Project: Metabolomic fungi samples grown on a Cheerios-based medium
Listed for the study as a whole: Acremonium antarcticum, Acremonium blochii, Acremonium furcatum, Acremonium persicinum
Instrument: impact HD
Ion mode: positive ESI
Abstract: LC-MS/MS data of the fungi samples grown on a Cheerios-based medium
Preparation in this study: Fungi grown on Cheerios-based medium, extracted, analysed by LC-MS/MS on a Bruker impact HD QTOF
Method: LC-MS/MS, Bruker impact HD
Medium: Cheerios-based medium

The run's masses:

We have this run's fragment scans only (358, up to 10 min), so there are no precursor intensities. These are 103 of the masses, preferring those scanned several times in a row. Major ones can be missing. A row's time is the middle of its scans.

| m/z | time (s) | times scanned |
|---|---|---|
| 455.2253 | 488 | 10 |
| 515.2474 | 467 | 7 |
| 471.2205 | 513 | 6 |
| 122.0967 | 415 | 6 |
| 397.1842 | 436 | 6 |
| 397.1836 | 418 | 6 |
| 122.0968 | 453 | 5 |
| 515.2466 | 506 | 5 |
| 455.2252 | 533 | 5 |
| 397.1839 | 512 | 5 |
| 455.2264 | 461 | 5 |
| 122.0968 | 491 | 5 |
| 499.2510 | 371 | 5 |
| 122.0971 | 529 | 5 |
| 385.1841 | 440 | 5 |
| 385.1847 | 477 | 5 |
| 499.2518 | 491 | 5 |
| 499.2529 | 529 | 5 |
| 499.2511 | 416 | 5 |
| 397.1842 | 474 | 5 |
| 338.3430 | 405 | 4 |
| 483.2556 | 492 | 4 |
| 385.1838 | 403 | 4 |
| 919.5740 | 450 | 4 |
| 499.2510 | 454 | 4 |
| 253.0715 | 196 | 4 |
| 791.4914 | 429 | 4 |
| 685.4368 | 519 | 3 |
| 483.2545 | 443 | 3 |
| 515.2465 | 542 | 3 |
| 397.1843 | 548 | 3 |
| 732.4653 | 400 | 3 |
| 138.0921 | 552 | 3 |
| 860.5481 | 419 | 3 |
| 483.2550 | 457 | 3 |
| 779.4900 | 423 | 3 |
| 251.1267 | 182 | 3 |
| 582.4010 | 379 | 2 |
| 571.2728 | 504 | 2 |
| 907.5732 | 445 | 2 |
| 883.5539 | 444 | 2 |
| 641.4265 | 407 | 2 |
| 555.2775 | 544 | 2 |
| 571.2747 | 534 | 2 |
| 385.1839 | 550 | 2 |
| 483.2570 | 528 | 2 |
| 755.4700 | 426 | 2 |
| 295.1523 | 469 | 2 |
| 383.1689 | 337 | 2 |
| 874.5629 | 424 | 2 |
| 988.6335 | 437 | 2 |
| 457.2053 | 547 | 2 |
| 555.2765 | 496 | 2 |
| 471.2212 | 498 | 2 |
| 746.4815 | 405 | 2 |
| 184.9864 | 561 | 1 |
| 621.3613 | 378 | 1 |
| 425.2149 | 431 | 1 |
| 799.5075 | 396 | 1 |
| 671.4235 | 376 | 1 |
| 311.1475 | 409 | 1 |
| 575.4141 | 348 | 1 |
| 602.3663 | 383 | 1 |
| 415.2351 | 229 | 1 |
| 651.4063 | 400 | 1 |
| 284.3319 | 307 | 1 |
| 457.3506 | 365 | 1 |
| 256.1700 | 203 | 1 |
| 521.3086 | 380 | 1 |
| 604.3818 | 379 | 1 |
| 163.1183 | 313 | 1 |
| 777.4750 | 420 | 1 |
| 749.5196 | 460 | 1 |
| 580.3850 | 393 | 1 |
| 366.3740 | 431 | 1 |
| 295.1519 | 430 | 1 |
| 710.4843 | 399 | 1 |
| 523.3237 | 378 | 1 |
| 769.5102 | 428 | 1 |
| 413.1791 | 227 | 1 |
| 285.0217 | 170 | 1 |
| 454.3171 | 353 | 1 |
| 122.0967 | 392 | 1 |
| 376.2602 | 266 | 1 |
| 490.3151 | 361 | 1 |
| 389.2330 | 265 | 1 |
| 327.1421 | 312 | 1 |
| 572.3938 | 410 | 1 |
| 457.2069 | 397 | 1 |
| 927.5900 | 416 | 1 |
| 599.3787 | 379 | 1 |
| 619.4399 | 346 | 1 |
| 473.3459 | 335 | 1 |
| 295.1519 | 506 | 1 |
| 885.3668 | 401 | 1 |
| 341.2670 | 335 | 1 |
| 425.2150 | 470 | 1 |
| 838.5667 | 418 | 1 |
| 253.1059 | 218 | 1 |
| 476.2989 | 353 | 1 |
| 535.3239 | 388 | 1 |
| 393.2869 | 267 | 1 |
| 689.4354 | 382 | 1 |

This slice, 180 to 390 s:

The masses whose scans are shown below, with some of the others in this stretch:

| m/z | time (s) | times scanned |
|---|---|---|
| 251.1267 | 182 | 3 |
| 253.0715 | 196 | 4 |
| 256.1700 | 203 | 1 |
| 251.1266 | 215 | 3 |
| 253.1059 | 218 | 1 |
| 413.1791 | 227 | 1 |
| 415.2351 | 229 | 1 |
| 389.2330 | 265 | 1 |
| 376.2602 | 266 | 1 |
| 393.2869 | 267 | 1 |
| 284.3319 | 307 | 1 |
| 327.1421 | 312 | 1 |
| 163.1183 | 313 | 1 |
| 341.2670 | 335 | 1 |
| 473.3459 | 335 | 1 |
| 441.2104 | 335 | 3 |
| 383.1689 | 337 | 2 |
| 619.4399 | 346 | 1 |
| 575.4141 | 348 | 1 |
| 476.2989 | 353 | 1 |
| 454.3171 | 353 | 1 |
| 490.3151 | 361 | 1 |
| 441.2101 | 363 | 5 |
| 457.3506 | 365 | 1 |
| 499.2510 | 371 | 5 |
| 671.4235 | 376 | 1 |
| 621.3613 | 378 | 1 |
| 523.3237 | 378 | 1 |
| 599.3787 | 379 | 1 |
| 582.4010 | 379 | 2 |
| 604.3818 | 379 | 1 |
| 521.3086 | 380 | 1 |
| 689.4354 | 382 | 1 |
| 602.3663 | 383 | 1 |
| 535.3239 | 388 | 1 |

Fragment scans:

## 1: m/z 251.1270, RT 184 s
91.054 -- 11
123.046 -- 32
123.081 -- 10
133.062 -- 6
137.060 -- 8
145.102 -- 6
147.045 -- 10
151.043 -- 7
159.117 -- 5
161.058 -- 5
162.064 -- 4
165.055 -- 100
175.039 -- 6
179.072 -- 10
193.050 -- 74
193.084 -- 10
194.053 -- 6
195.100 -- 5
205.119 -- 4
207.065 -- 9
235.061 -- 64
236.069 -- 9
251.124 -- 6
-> Ion formula C14H19O4+; adduct and structure open. A better scan would help confirm this. Confidence 0.94.
Assigned peaks:
- m/z 207.065 C11H11O4+ loss of C3H8
- m/z 193.050 C10H9O4+ loss of C4H10
- m/z 165.055 C9H9O3+ loss of C5H10O
- m/z 161.058 C10H9O2+ loss of C4H10O2
- m/z 159.117 C12H15+ loss of C2H4O4
- m/z 147.045 C9H7O2+
- m/z 145.102 C11H13+
- m/z 123.081 C8H11O+
- m/z 91.054 C7H7+

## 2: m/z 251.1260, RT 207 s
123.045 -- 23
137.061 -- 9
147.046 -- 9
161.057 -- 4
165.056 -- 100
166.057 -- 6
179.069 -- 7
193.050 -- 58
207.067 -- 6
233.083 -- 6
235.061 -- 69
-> Ion formula probably C14H19O4+. A better scan would help confirm this.

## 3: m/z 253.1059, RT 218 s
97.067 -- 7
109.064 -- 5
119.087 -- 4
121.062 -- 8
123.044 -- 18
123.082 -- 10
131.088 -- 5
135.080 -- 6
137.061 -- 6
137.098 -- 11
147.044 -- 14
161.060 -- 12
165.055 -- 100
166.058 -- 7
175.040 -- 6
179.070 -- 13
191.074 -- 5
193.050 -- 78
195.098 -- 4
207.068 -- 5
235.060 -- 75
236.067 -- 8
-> Ion C13H17O5+, likely [M+H]+ of C13H16O5; structure open. A better scan would help confirm this. Confidence 0.71.
Assigned peaks:
- m/z 193.050 C10H9O4+ loss of C3H8O
- m/z 175.040 C10H7O3+
- m/z 165.055 C9H9O3+ loss of C4H8O2
- m/z 161.060 C10H9O2+ loss of C3H8O3
- m/z 147.044 C9H7O2+
- m/z 135.080 C9H11O+
- m/z 109.064 C7H9O+

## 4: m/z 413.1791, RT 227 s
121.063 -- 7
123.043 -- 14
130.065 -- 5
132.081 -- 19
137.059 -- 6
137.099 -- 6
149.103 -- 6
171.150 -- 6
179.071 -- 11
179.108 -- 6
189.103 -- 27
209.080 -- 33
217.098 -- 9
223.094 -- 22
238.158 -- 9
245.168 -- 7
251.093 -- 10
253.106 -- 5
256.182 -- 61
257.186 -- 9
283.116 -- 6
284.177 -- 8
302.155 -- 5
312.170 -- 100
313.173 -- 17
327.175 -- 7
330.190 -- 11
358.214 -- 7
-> Fragments with one fitting formula: 171.150 C9H19N2O+, 132.081 C9H10N+, 130.065 C9H8N+.

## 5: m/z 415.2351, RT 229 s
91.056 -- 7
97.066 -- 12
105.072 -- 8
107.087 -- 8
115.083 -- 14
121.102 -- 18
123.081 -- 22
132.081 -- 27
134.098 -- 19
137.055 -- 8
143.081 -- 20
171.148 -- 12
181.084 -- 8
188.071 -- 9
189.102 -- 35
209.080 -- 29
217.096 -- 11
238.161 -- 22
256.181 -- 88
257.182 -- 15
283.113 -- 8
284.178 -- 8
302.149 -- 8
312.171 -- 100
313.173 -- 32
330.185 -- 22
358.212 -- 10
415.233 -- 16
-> [M+H]+ of C22H30N4O4; a weak lead is Tentoxin, CC(C)CC1NC(=O)C(C)N(C)C(=O)CNC(=O)C(=Cc2ccccc2)N(C)C1=O or something close to it. Confidence 0.68.
Assigned peaks:
- m/z 415.233 C22H31N4O4+ (precursor)
- m/z 358.212 C20H28N3O3+ loss of C2H3NO
- m/z 312.171 C18H22N3O2+
- m/z 302.149 C16H20N3O3+
- m/z 256.181 C16H22N3+
- m/z 217.096 C12H13N2O2+
- m/z 189.102 C11H13N2O+
- m/z 188.071 C11H10NO2+
- m/z 171.148 C9H19N2O+
- m/z 143.081 C6H11N2O2+
- m/z 132.081 C9H10N+
- m/z 123.081 C8H11O+
- m/z 121.102 C9H13+
- m/z 107.087 C8H11+
- m/z 97.066 C6H9O+

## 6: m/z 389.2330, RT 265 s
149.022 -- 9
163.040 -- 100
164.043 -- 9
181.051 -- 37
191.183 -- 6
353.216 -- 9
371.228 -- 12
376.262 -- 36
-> Ion C23H33O5+, likely [M+H]+ of C23H32O5; structure open. A better scan would help confirm this. Confidence 0.74.
Assigned peaks:
- m/z 163.040 C9H7O3+
- m/z 149.022 C8H5O3+
Ranked candidates for C23H32O5 [M+H]+:
- 0.06 Mer-NF5003E, CC1CCC2C(C)(C)C(O)CCC2(C)C12Cc1c(O)cc(CO)c(C=O)c1O2
- 0.05 CC1CCC2C(C)(C)C(O)CCC2(C)C12Cc1c(cc(CO)c(C=O)c1O)O2
- 0.05 COC(=O)c1cc(O)c2c(c1)OC1(C2)C(C)CCC2C(C)(C)C(O)CCC21C
- 0.84 other

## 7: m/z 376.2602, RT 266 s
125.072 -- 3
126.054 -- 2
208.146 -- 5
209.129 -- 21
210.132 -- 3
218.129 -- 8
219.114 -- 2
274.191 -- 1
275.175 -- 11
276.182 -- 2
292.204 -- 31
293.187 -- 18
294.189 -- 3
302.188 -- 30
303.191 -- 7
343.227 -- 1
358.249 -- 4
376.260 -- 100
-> Ion formula C21H34N3O3+; adduct and structure open. Confidence 0.94.
Assigned peaks:
- m/z 376.260 C21H34N3O3+ (precursor)
- m/z 358.249 C21H32N3O2+ loss of H2O
- m/z 275.175 C16H23N2O2+
- m/z 274.191 C16H24N3O+
- m/z 218.129 C12H16N3O+
- m/z 209.129 C11H17N2O2+
- m/z 126.054 C6H8NO2+
- m/z 125.072 C6H9N2O+

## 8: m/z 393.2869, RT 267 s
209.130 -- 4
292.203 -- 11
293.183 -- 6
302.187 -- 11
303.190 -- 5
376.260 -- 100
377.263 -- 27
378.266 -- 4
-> Tentatively CC(C)(C)C(=O)Nc1cc(NC(=O)C(C)(C)C)cc(NC(=O)C(C)(C)C)c1 (C21H33N3O3, [M+NH4]+). Confidence 0.67.
Assigned peaks:
- m/z 376.260 C21H34N3O3+ loss of NH3
- m/z 293.183 C16H25N2O3+
- m/z 209.130 C16H17+
Ranked candidates for C21H33N3O3 [M+NH4]+:
- 0.67 CC(C)(C)C(=O)Nc1cc(NC(=O)C(C)(C)C)cc(NC(=O)C(C)(C)C)c1
- 0.05 N-[3,5-bis(2-methylbutanoylamino)phenyl]-2-methylbutanamide, CCC(C)C(=O)Nc1cc(NC(=O)C(C)CC)cc(NC(=O)C(C)CC)c1
- 0.28 other

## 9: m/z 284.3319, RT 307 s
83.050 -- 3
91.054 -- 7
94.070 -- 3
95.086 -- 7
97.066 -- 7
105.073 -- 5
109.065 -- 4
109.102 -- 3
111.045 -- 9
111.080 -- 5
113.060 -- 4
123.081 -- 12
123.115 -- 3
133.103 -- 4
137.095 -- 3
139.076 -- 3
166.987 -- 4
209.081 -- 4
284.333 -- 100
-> Fragments with one fitting formula: 83.050 C5H7O+.

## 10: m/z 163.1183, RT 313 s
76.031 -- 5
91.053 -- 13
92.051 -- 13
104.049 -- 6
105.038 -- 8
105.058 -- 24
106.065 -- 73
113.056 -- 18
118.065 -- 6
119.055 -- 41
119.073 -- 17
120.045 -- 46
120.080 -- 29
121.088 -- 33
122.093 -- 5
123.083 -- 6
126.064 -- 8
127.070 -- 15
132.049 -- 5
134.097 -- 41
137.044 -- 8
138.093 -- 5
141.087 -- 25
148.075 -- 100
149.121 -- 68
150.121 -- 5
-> Not annotated.

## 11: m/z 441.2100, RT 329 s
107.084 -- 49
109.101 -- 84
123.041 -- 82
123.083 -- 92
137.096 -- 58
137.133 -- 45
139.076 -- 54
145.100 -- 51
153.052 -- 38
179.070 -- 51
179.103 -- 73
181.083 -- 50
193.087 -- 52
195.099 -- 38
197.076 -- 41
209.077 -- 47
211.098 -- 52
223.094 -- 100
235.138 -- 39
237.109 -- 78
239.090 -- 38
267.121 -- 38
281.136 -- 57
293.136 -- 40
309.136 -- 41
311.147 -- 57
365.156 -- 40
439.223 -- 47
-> Ion C20H34NaO9+, likely [M+Na]+ of C20H34O9; structure open. A better scan would help confirm this. Confidence 0.73.
Assigned peaks:
- m/z 293.136 C14H22NaO5+
- m/z 223.094 C10H16NaO4+
- m/z 179.103 C9H16NaO2+
- m/z 153.052 C6H10NaO3+
- m/z 145.100 C11H13+
- m/z 139.076 C8H11O2+
- m/z 137.133 C10H17+
- m/z 137.096 C9H13O+
- m/z 109.101 C8H13+

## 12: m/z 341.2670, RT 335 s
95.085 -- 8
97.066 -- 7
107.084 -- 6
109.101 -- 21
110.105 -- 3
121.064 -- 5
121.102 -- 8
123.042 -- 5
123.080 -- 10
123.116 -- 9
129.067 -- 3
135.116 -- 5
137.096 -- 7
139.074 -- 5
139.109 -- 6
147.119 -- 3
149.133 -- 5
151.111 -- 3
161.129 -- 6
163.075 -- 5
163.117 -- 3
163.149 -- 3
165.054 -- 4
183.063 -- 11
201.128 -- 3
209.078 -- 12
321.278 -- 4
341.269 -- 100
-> Ion formula probably C20H37O4+. A better scan would help confirm this. Confidence 0.88.
Assigned peaks:
- m/z 341.269 C20H37O4+ (precursor)
- m/z 163.149 C12H19+
- m/z 163.075 C10H11O2+
- m/z 151.111 C10H15O+
- m/z 149.133 C11H17+
- m/z 139.074 C8H11O2+
- m/z 137.096 C9H13O+
- m/z 135.116 C10H15+
- m/z 123.116 C9H15+
- m/z 123.080 C8H11O+
- m/z 121.102 C9H13+
- m/z 109.101 C8H13+
- m/z 95.085 C7H11+

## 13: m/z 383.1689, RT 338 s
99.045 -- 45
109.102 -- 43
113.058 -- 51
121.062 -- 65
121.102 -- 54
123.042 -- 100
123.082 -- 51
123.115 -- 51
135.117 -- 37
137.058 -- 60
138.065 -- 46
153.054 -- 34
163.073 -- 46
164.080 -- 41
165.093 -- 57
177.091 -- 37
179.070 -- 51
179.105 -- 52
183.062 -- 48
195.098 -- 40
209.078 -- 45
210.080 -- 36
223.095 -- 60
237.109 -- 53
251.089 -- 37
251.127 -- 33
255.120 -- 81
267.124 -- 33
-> Ion formula probably C19H27O8+. A better scan would help confirm this.

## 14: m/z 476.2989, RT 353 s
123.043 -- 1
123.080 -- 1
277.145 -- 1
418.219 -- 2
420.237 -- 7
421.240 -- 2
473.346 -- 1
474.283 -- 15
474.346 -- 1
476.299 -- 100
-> Ion formula probably C25H43NNaO6+. A better scan would help confirm this.

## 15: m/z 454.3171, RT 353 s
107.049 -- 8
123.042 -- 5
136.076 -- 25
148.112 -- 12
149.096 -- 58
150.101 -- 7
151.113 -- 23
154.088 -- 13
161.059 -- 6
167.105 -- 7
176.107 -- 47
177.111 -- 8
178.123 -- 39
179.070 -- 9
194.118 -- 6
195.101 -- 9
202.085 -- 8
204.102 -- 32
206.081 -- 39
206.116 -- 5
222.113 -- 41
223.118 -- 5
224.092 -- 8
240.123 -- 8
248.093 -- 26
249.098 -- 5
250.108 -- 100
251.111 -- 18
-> Ion formula probably C25H44NO6+. This ion alone may not settle the call. Confidence 0.62.
Assigned peaks:
- m/z 248.093 C13H14NO4+
- m/z 240.123 C12H18NO4+
- m/z 224.092 C11H14NO4+
- m/z 222.113 C12H16NO3+
- m/z 206.116 C12H16NO2+
- m/z 206.081 C11H12NO3+
- m/z 204.102 C12H14NO2+
- m/z 202.085 C12H12NO2+
- m/z 194.118 C11H16NO2+
- m/z 178.123 C11H16NO+
- m/z 176.107 C11H14NO+
- m/z 167.105 C10H15O2+
- m/z 161.059 C10H9O2+
- m/z 151.113 C10H15O+
- m/z 149.096 C10H13O+
- m/z 148.112 C10H14N+
- m/z 136.076 C8H10NO+
- m/z 107.049 C7H7O+

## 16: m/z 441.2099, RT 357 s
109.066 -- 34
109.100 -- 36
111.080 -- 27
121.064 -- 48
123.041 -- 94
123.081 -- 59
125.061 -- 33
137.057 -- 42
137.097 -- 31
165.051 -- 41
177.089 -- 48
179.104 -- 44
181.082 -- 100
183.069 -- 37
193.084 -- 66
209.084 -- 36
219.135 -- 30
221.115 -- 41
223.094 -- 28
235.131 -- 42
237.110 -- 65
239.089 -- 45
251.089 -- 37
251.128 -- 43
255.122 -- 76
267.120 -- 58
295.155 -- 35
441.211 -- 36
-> Ion formula probably C20H34NaO9+. A better scan would help confirm this. Confidence 0.53.
Assigned peaks:
- m/z 441.211 C20H34NaO9+ (precursor)
- m/z 251.128 C14H19O4+
- m/z 251.089 C11H16NaO5+
- m/z 219.135 C12H20NaO2+
- m/z 179.104 C9H16NaO2+
- m/z 165.051 C7H10NaO3+
- m/z 137.097 C9H13O+
- m/z 123.081 C8H11O+
- m/z 111.080 C7H11O+
- m/z 109.100 C8H13+

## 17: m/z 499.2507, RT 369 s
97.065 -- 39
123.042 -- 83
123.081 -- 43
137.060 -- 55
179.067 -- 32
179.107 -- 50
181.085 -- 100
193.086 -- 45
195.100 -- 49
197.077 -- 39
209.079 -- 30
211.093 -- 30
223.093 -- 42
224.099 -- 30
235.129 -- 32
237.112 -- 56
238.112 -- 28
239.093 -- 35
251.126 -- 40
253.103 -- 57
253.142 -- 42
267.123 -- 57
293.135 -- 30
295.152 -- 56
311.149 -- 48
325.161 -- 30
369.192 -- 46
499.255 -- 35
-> No confident match or formula.

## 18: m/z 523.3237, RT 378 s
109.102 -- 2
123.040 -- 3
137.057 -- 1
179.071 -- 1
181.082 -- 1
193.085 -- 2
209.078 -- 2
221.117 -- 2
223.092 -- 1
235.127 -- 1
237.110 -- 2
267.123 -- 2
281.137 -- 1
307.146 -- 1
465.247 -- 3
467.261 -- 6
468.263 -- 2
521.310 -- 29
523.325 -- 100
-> Ranked ion formulas (unconfirmed): C27H48NaO8+, score 0.13. Precursor loses C4H8 to 467.261. Fragments with one fitting formula: 109.102 C8H13+.

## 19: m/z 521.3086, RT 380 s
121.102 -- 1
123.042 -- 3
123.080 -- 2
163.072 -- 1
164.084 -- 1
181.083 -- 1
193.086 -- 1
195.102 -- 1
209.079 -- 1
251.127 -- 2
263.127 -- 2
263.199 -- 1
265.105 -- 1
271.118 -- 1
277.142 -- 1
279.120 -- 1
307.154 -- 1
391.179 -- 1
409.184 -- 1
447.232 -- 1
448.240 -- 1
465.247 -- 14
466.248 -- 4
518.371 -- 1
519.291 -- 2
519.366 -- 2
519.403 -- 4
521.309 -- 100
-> Ion C27H46NaO8+, likely [M+Na]+ of C27H46O8; structure open. A better scan would help confirm this. Confidence 0.80.
Assigned peaks:
- m/z 521.309 C27H46NaO8+ (precursor)
- m/z 465.247 C23H38NaO8+ loss of C4H8
- m/z 447.232 C23H36NaO7+ loss of C4H10O
- m/z 409.184 C19H30NaO8+
- m/z 307.154 C17H23O5+
- m/z 271.118 C13H19O6+
- m/z 263.127 C15H19O4+
- m/z 163.072 C8H12NaO2+
- m/z 123.080 C8H11O+
- m/z 121.102 C9H13+

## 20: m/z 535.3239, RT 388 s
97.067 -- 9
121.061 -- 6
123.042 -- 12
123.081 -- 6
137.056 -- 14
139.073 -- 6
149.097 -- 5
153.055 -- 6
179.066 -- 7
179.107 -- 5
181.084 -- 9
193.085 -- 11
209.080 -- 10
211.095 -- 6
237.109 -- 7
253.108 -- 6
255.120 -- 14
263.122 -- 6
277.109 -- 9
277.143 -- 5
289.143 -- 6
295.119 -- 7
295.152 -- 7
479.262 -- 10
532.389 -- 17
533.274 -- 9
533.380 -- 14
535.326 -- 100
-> Ion formula probably C28H48NaO8+. A better scan would help confirm this. Confidence 0.78.
Assigned peaks:
- m/z 535.326 C28H48NaO8+ (precursor)
- m/z 479.262 C24H40NaO8+ loss of C4H8
- m/z 295.119 C15H19O6+
- m/z 289.143 C17H21O4+
- m/z 253.108 C13H17O5+
- m/z 211.095 C11H15O4+
- m/z 179.107 C11H15O2+
- m/z 153.055 C8H9O3+
- m/z 139.073 C6H12NaO2+
- m/z 123.081 C8H11O+

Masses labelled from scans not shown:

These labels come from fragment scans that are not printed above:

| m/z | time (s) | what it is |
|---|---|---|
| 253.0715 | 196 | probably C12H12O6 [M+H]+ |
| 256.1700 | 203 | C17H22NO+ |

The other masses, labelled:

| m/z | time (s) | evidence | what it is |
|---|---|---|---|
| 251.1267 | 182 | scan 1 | probably C14H19O4+ |
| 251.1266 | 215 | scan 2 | tentatively C14H19O4+ |
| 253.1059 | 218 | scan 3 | probably C13H16O5 [M+H]+ |
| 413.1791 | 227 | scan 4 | unassigned |
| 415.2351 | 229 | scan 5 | tentatively Tentoxin or an isomer, C22H30N4O4 [M+H]+ |
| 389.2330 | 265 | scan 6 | probably C23H32O5 [M+H]+ |
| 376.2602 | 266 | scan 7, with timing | probably [M+H]+ of the molecule that gives 393.2869 (C21H33N3O3), usually a lab contaminant |
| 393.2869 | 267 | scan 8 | tentatively CC(C)(C)C(=O)Nc1cc(NC(=O)C(C)(C)C)cc(NC(=O)C(C)(C)C)c1, C21H33N3O3 [M+NH4]+, usually a lab contaminant |
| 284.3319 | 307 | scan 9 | unassigned |
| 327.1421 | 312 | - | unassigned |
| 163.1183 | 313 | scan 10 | unassigned |
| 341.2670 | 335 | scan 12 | tentatively C20H37O4+ |
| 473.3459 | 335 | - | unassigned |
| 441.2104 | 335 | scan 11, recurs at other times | probably C20H34O9 [M+Na]+ (perhaps background, or a peak's tail) |
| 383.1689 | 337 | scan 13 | tentatively C19H27O8+ |
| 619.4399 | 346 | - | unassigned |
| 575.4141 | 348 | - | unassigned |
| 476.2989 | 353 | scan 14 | tentatively C25H43NNaO6+ |
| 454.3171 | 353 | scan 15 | tentatively C25H44NO6+ |
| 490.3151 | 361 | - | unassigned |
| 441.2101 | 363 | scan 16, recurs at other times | tentatively C20H34NaO9+ (perhaps background, or a peak's tail) |
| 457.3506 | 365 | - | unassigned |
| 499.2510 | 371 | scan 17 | unassigned |
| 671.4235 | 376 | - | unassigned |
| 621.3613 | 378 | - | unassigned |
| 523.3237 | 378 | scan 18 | unassigned |
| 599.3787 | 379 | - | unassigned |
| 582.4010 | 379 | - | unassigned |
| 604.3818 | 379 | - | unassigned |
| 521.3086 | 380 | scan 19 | probably C27H46O8 [M+Na]+ |
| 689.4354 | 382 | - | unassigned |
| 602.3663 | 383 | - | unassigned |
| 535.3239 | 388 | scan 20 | tentatively C28H48NaO8+ |

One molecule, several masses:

- At 267 s, 2 masses probably come from one molecule, tentatively CC(C)(C)C(=O)Nc1cc(NC(=O)C(C)(C)C)cc(NC(=O)C(C)(C)C)c1 (C21H33N3O3), usually a lab contaminant: 393.2869 [M+NH4]+ and 376.2602 [M+H]+.